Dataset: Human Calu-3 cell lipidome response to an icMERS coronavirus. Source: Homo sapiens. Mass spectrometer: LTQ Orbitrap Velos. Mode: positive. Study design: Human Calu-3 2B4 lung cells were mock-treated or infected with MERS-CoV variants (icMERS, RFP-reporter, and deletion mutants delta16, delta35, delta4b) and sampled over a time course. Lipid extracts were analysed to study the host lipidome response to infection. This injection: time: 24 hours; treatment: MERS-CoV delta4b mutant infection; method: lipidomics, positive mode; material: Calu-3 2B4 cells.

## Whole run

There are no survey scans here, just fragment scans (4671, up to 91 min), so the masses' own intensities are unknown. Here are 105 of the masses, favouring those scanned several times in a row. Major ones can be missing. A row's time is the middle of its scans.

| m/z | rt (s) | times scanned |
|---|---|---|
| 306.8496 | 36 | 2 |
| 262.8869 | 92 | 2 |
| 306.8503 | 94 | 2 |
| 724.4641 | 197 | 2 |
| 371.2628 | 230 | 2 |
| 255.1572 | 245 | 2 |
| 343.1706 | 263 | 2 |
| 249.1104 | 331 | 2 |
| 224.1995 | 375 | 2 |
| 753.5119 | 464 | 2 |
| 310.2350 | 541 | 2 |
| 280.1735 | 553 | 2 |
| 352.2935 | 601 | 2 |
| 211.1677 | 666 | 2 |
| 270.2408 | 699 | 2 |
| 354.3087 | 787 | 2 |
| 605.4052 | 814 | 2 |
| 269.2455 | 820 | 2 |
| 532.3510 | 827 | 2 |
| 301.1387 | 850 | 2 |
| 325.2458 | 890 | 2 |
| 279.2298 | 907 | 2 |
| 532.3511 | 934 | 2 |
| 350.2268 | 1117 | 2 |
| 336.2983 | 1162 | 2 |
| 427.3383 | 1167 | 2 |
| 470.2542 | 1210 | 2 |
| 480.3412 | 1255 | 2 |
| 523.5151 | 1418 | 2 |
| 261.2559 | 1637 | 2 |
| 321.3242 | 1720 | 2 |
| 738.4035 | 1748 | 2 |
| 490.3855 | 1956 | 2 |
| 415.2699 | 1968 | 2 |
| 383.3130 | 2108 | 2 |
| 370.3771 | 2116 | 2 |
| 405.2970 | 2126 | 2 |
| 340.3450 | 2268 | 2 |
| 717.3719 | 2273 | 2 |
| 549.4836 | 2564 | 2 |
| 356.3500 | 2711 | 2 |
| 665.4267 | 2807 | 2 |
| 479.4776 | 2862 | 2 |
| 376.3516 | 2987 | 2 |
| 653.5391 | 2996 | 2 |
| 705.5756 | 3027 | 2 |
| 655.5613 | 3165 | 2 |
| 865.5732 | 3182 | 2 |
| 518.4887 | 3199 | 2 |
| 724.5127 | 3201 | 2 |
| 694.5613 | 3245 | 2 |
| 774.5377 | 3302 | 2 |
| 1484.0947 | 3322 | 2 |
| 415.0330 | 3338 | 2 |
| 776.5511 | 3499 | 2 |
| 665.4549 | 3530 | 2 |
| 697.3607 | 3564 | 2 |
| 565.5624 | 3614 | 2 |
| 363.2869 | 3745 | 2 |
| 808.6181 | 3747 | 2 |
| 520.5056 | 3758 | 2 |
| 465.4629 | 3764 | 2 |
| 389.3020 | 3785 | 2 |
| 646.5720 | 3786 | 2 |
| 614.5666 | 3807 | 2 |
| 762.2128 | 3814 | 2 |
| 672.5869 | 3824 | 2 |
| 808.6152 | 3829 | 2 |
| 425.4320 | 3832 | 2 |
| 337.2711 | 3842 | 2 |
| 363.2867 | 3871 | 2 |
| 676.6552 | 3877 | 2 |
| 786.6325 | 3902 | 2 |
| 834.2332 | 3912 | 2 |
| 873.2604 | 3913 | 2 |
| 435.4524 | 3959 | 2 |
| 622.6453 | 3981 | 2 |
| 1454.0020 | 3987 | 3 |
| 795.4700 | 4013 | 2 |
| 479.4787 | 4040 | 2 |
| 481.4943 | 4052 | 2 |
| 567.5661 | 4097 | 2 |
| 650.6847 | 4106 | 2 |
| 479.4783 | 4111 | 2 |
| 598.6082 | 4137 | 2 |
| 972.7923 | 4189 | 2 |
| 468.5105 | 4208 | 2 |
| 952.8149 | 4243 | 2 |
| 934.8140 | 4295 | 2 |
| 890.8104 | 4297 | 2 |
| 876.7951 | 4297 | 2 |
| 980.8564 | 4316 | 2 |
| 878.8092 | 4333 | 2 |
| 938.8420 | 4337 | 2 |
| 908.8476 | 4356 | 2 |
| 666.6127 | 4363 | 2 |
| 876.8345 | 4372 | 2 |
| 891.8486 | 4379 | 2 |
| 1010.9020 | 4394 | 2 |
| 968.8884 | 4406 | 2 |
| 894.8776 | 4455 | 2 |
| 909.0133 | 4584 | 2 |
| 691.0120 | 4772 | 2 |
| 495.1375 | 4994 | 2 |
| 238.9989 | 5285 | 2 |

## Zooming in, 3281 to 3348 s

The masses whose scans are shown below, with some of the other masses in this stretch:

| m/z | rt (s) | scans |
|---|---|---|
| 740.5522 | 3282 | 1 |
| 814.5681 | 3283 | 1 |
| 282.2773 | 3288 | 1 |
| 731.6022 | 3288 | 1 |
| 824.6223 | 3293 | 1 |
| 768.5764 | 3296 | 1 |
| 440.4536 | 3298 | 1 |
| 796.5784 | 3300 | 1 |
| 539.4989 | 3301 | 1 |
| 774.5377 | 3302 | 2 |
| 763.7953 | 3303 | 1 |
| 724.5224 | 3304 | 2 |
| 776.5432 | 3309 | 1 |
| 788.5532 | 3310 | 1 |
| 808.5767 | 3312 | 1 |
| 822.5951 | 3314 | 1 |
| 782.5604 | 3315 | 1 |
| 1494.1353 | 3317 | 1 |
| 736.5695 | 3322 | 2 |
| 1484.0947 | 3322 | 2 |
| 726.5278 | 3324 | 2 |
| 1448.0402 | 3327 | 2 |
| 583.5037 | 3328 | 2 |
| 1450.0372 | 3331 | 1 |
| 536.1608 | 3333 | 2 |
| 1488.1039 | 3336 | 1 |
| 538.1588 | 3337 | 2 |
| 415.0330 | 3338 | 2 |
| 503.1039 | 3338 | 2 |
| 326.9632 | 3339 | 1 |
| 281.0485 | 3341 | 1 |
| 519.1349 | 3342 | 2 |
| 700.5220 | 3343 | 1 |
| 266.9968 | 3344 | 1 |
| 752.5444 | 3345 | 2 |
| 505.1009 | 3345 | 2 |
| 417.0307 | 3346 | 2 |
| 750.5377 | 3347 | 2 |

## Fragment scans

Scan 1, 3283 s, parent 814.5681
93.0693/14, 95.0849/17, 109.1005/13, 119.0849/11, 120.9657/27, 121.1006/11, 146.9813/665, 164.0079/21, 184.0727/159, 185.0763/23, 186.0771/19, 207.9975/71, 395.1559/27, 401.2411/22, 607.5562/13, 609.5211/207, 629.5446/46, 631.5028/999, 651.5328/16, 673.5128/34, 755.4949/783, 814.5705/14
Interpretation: Probably PC O-38:6, C46H82NO7P, as [M+Na]+.
Fragment ions:
- m/z 146.9813 C2H5NaO4P+
- m/z 207.9975 C3H8NNaO6P+
- m/z 629.5446 C39H74NaO4+
- m/z 755.4949 C43H73NaO7P+ (C3H9N lost)
- m/z 814.5705 C46H82NNaO7P+ precursor

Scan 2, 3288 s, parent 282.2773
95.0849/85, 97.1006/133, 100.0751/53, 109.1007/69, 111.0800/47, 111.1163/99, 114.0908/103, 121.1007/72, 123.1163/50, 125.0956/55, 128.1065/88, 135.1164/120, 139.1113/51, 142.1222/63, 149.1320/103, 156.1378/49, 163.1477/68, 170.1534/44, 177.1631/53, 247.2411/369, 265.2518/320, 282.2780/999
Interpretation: A weak lead: FA 18:1 amide, C18H35NO, [M+H]+.
Fragment ions:
- m/z 95.0849 C7H11+
- m/z 97.1006 C7H13+
- m/z 100.0751 C5H10NO+
- m/z 109.1007 C8H13+
- m/z 111.0800 C7H11O+
- m/z 111.1163 C8H15+
- m/z 114.0908 C6H12NO+
- m/z 121.1007 C9H13+
- m/z 123.1163 C9H15+
- m/z 125.0956 C8H13O+
- m/z 128.1065 C7H14NO+
- m/z 135.1164 C10H15+
- m/z 139.1113 C9H15O+
- m/z 142.1222 C8H16NO+
- m/z 149.1320 C11H17+
- m/z 156.1378 C9H18NO+
- m/z 170.1534 C10H20NO+
- m/z 247.2411 C18H31+ (H2O + NH3 lost)
- m/z 265.2518 C18H33O+ (NH3 lost)
- m/z 282.2780 C18H36NO+ precursor

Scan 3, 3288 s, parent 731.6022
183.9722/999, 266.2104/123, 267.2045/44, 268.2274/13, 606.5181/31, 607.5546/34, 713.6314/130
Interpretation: Tentative composition C41H84N2O6P+. A better scan would help confirm this. Some main peaks are unassigned, so the spectrum may be mixed.

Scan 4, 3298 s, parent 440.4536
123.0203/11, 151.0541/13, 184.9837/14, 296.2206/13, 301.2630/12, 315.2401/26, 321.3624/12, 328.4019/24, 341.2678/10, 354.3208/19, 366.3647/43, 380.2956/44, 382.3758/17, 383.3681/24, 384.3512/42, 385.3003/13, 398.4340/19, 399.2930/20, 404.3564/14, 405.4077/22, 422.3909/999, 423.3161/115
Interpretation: Tentative composition C27H58N3O+. A better scan would help confirm this. Some main peaks are unassigned, so the spectrum may be mixed.

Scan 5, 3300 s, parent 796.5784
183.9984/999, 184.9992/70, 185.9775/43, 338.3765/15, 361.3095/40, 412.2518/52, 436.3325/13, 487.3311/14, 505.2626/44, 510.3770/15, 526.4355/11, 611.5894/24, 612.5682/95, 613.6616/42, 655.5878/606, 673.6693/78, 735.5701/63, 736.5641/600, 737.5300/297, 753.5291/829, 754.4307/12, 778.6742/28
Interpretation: Tentative composition C45H83NO8P+. A better scan would help confirm this.
Fragment ions:
- m/z 612.5682 C41H74NO2+
- m/z 655.5878 C43H77NO3+•
- m/z 736.5641 C43H79NO6P+ (C2H4O2 lost)
- m/z 737.5300 C42H76NO7P+•
- m/z 753.5291 C42H76NO8P+•

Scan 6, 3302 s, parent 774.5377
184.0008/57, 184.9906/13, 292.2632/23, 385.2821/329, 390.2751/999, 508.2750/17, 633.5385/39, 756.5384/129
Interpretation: The ion is C45H77NO7P+. Class: Glycerophospholipids. A better scan would help confirm this.
Fragment ions:
- m/z 184.0008 C3H7NO6P+
- m/z 390.2751 C20H41NO4P+

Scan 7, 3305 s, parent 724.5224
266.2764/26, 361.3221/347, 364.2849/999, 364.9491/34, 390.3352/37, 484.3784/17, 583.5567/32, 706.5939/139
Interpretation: Tentative composition C41H75NO7P+. A better scan would help confirm this.

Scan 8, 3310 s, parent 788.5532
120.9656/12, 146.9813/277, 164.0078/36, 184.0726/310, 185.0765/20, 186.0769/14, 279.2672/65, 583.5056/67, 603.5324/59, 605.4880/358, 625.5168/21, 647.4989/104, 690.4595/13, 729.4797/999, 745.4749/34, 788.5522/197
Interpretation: Probably PC O-36:5, C44H80NO7P, as [M+Na]+.
Fragment ions:
- m/z 146.9813 C2H5NaO4P+
- m/z 279.2672 C19H35O+
- m/z 729.4797 C41H71NaO7P+ (C3H9N lost)
- m/z 788.5522 C44H80NNaO7P+ precursor

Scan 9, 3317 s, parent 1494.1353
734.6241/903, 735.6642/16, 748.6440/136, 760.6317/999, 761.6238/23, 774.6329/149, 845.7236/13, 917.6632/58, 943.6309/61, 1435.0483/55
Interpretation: Tentative composition C80H164N2NaO16P2+. This ion alone may not settle the call. Some main peaks are unassigned, so the spectrum may be mixed.

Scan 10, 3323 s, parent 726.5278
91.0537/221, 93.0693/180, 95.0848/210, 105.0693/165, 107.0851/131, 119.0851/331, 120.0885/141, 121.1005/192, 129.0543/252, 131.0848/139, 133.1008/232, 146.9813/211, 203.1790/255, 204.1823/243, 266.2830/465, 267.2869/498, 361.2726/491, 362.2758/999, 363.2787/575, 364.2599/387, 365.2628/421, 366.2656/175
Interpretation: Tentative composition C41H75NO7P+. The selected precursor is its M+2 isotope peak.

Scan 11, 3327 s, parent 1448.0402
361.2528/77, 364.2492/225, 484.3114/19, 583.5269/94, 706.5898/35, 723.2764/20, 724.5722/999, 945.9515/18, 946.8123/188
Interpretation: The ion is C82H149N2O14P2+. This ion alone may not settle the call. Some main peaks are unassigned, so the spectrum may be mixed.

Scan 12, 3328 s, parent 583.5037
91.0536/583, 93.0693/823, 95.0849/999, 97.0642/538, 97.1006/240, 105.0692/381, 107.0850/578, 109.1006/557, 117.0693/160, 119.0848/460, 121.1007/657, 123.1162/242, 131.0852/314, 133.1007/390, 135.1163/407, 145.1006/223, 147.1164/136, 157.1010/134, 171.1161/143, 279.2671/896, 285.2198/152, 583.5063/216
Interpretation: Tentative composition C39H67O3+.
Fragment ions:
- m/z 91.0536 C7H7+
- m/z 93.0693 C7H9+
- m/z 95.0849 C7H11+
- m/z 97.0642 C6H9O+
- m/z 97.1006 C7H13+
- m/z 105.0692 C8H9+
- m/z 107.0850 C8H11+
- m/z 109.1006 C8H13+
- m/z 117.0693 C9H9+
- m/z 119.0848 C9H11+
- m/z 121.1007 C9H13+
- m/z 123.1162 C9H15+
- m/z 131.0852 C10H11+
- m/z 133.1007 C10H13+
- m/z 135.1163 C10H15+
- m/z 145.1006 C11H13+
- m/z 147.1164 C11H15+
- m/z 157.1010 C12H13+
- m/z 171.1161 C13H15+
- m/z 279.2671 C19H35O+
- m/z 285.2198 C20H29O+
- m/z 583.5063 C39H67O3+ precursor

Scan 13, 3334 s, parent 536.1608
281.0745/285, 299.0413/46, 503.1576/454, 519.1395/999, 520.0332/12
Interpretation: Likely siloxane background ion. A better scan would help confirm this.

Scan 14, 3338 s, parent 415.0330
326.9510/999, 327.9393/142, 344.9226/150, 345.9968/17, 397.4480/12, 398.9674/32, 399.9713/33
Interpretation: Likely inorganic or metal-containing ion.

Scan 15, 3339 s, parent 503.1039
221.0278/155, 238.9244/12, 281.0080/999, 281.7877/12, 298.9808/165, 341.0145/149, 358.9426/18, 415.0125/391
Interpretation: Likely siloxane background ion. A better scan would help confirm this.

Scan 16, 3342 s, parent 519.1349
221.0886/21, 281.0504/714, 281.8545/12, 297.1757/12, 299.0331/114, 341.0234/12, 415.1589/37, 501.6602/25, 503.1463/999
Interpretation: Likely siloxane background ion. A better scan would help confirm this.

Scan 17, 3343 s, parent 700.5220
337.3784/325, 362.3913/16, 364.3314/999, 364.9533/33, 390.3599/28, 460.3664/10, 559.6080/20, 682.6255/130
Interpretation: The ion is C39H75NO7P+. A better scan would help confirm this.

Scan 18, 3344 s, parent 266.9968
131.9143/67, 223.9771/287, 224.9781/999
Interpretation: Likely inorganic or metal-containing ion. A better scan would help confirm this.

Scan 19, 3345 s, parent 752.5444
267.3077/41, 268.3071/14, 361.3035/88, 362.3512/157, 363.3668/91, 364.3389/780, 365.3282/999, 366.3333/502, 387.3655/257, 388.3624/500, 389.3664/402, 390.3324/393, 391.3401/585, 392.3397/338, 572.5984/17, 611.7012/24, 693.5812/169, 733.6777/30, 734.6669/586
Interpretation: Tentative composition C43H77NO7P+. The selected precursor is its M+2 isotope peak.

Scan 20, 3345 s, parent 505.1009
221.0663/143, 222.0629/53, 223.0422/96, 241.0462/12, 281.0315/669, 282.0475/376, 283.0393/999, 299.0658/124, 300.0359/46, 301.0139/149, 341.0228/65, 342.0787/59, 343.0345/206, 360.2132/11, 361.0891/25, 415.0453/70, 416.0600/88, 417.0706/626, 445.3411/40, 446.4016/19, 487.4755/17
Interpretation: Likely siloxane background ion. A better scan would help confirm this.

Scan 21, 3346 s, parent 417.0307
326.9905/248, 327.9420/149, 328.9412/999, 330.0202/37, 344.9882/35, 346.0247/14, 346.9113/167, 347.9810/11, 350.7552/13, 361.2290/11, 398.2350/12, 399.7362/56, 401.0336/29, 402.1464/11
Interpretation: Likely inorganic or metal-containing ion. A better scan would help confirm this.

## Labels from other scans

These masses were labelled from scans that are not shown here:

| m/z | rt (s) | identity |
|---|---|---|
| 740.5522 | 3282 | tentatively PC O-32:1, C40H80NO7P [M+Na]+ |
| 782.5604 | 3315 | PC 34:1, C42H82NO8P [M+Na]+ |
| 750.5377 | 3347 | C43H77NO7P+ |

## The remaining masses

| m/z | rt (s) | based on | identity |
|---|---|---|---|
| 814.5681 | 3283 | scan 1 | likely PC O-38:6, C46H82NO7P [M+Na]+ |
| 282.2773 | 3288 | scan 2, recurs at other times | tentatively FA 18:1 amide, C18H35NO [M+H]+, usually a lab contaminant (perhaps background, or a peak's tail) |
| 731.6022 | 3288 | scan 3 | tentatively C41H84N2O6P+ (the spectrum may be mixed) |
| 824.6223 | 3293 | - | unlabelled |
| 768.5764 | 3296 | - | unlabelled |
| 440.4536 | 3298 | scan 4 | tentatively C27H58N3O+ (the spectrum may be mixed) |
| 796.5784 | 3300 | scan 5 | tentatively C45H83NO8P+ |
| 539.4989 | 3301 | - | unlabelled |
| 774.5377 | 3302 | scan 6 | probably C45H77NO7P+ |
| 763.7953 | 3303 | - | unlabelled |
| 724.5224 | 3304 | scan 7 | tentatively C41H75NO7P+ |
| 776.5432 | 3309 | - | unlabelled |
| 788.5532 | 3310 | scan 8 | likely PC O-36:5, C44H80NO7P [M+Na]+ |
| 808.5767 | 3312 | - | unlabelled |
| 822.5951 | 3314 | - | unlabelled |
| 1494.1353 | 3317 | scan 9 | tentatively C80H164N2NaO16P2+ (the spectrum may be mixed) |
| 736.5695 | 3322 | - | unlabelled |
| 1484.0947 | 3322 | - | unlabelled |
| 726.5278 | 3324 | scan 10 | perhaps an isotope peak of C41H75NO7P+ |
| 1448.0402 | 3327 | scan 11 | probably C82H149N2O14P2+ (the spectrum may be mixed) |
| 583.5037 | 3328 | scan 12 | tentatively C39H67O3+ |
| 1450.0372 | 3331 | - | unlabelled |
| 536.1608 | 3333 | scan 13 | probably a siloxane background ion |
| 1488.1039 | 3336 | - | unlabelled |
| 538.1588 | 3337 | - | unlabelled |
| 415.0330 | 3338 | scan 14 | probably an inorganic or metal-containing ion |
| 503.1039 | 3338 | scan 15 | probably a siloxane background ion |
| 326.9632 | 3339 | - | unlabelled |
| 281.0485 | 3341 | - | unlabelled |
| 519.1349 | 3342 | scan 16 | probably a siloxane background ion |
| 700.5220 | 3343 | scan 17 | probably C39H75NO7P+ |
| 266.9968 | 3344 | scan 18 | probably an inorganic or metal-containing ion |
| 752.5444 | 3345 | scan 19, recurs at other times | perhaps an isotope peak of C43H77NO7P+ (perhaps background, or a peak's tail) |
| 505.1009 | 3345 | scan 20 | probably a siloxane background ion |
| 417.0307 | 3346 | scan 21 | probably an inorganic or metal-containing ion |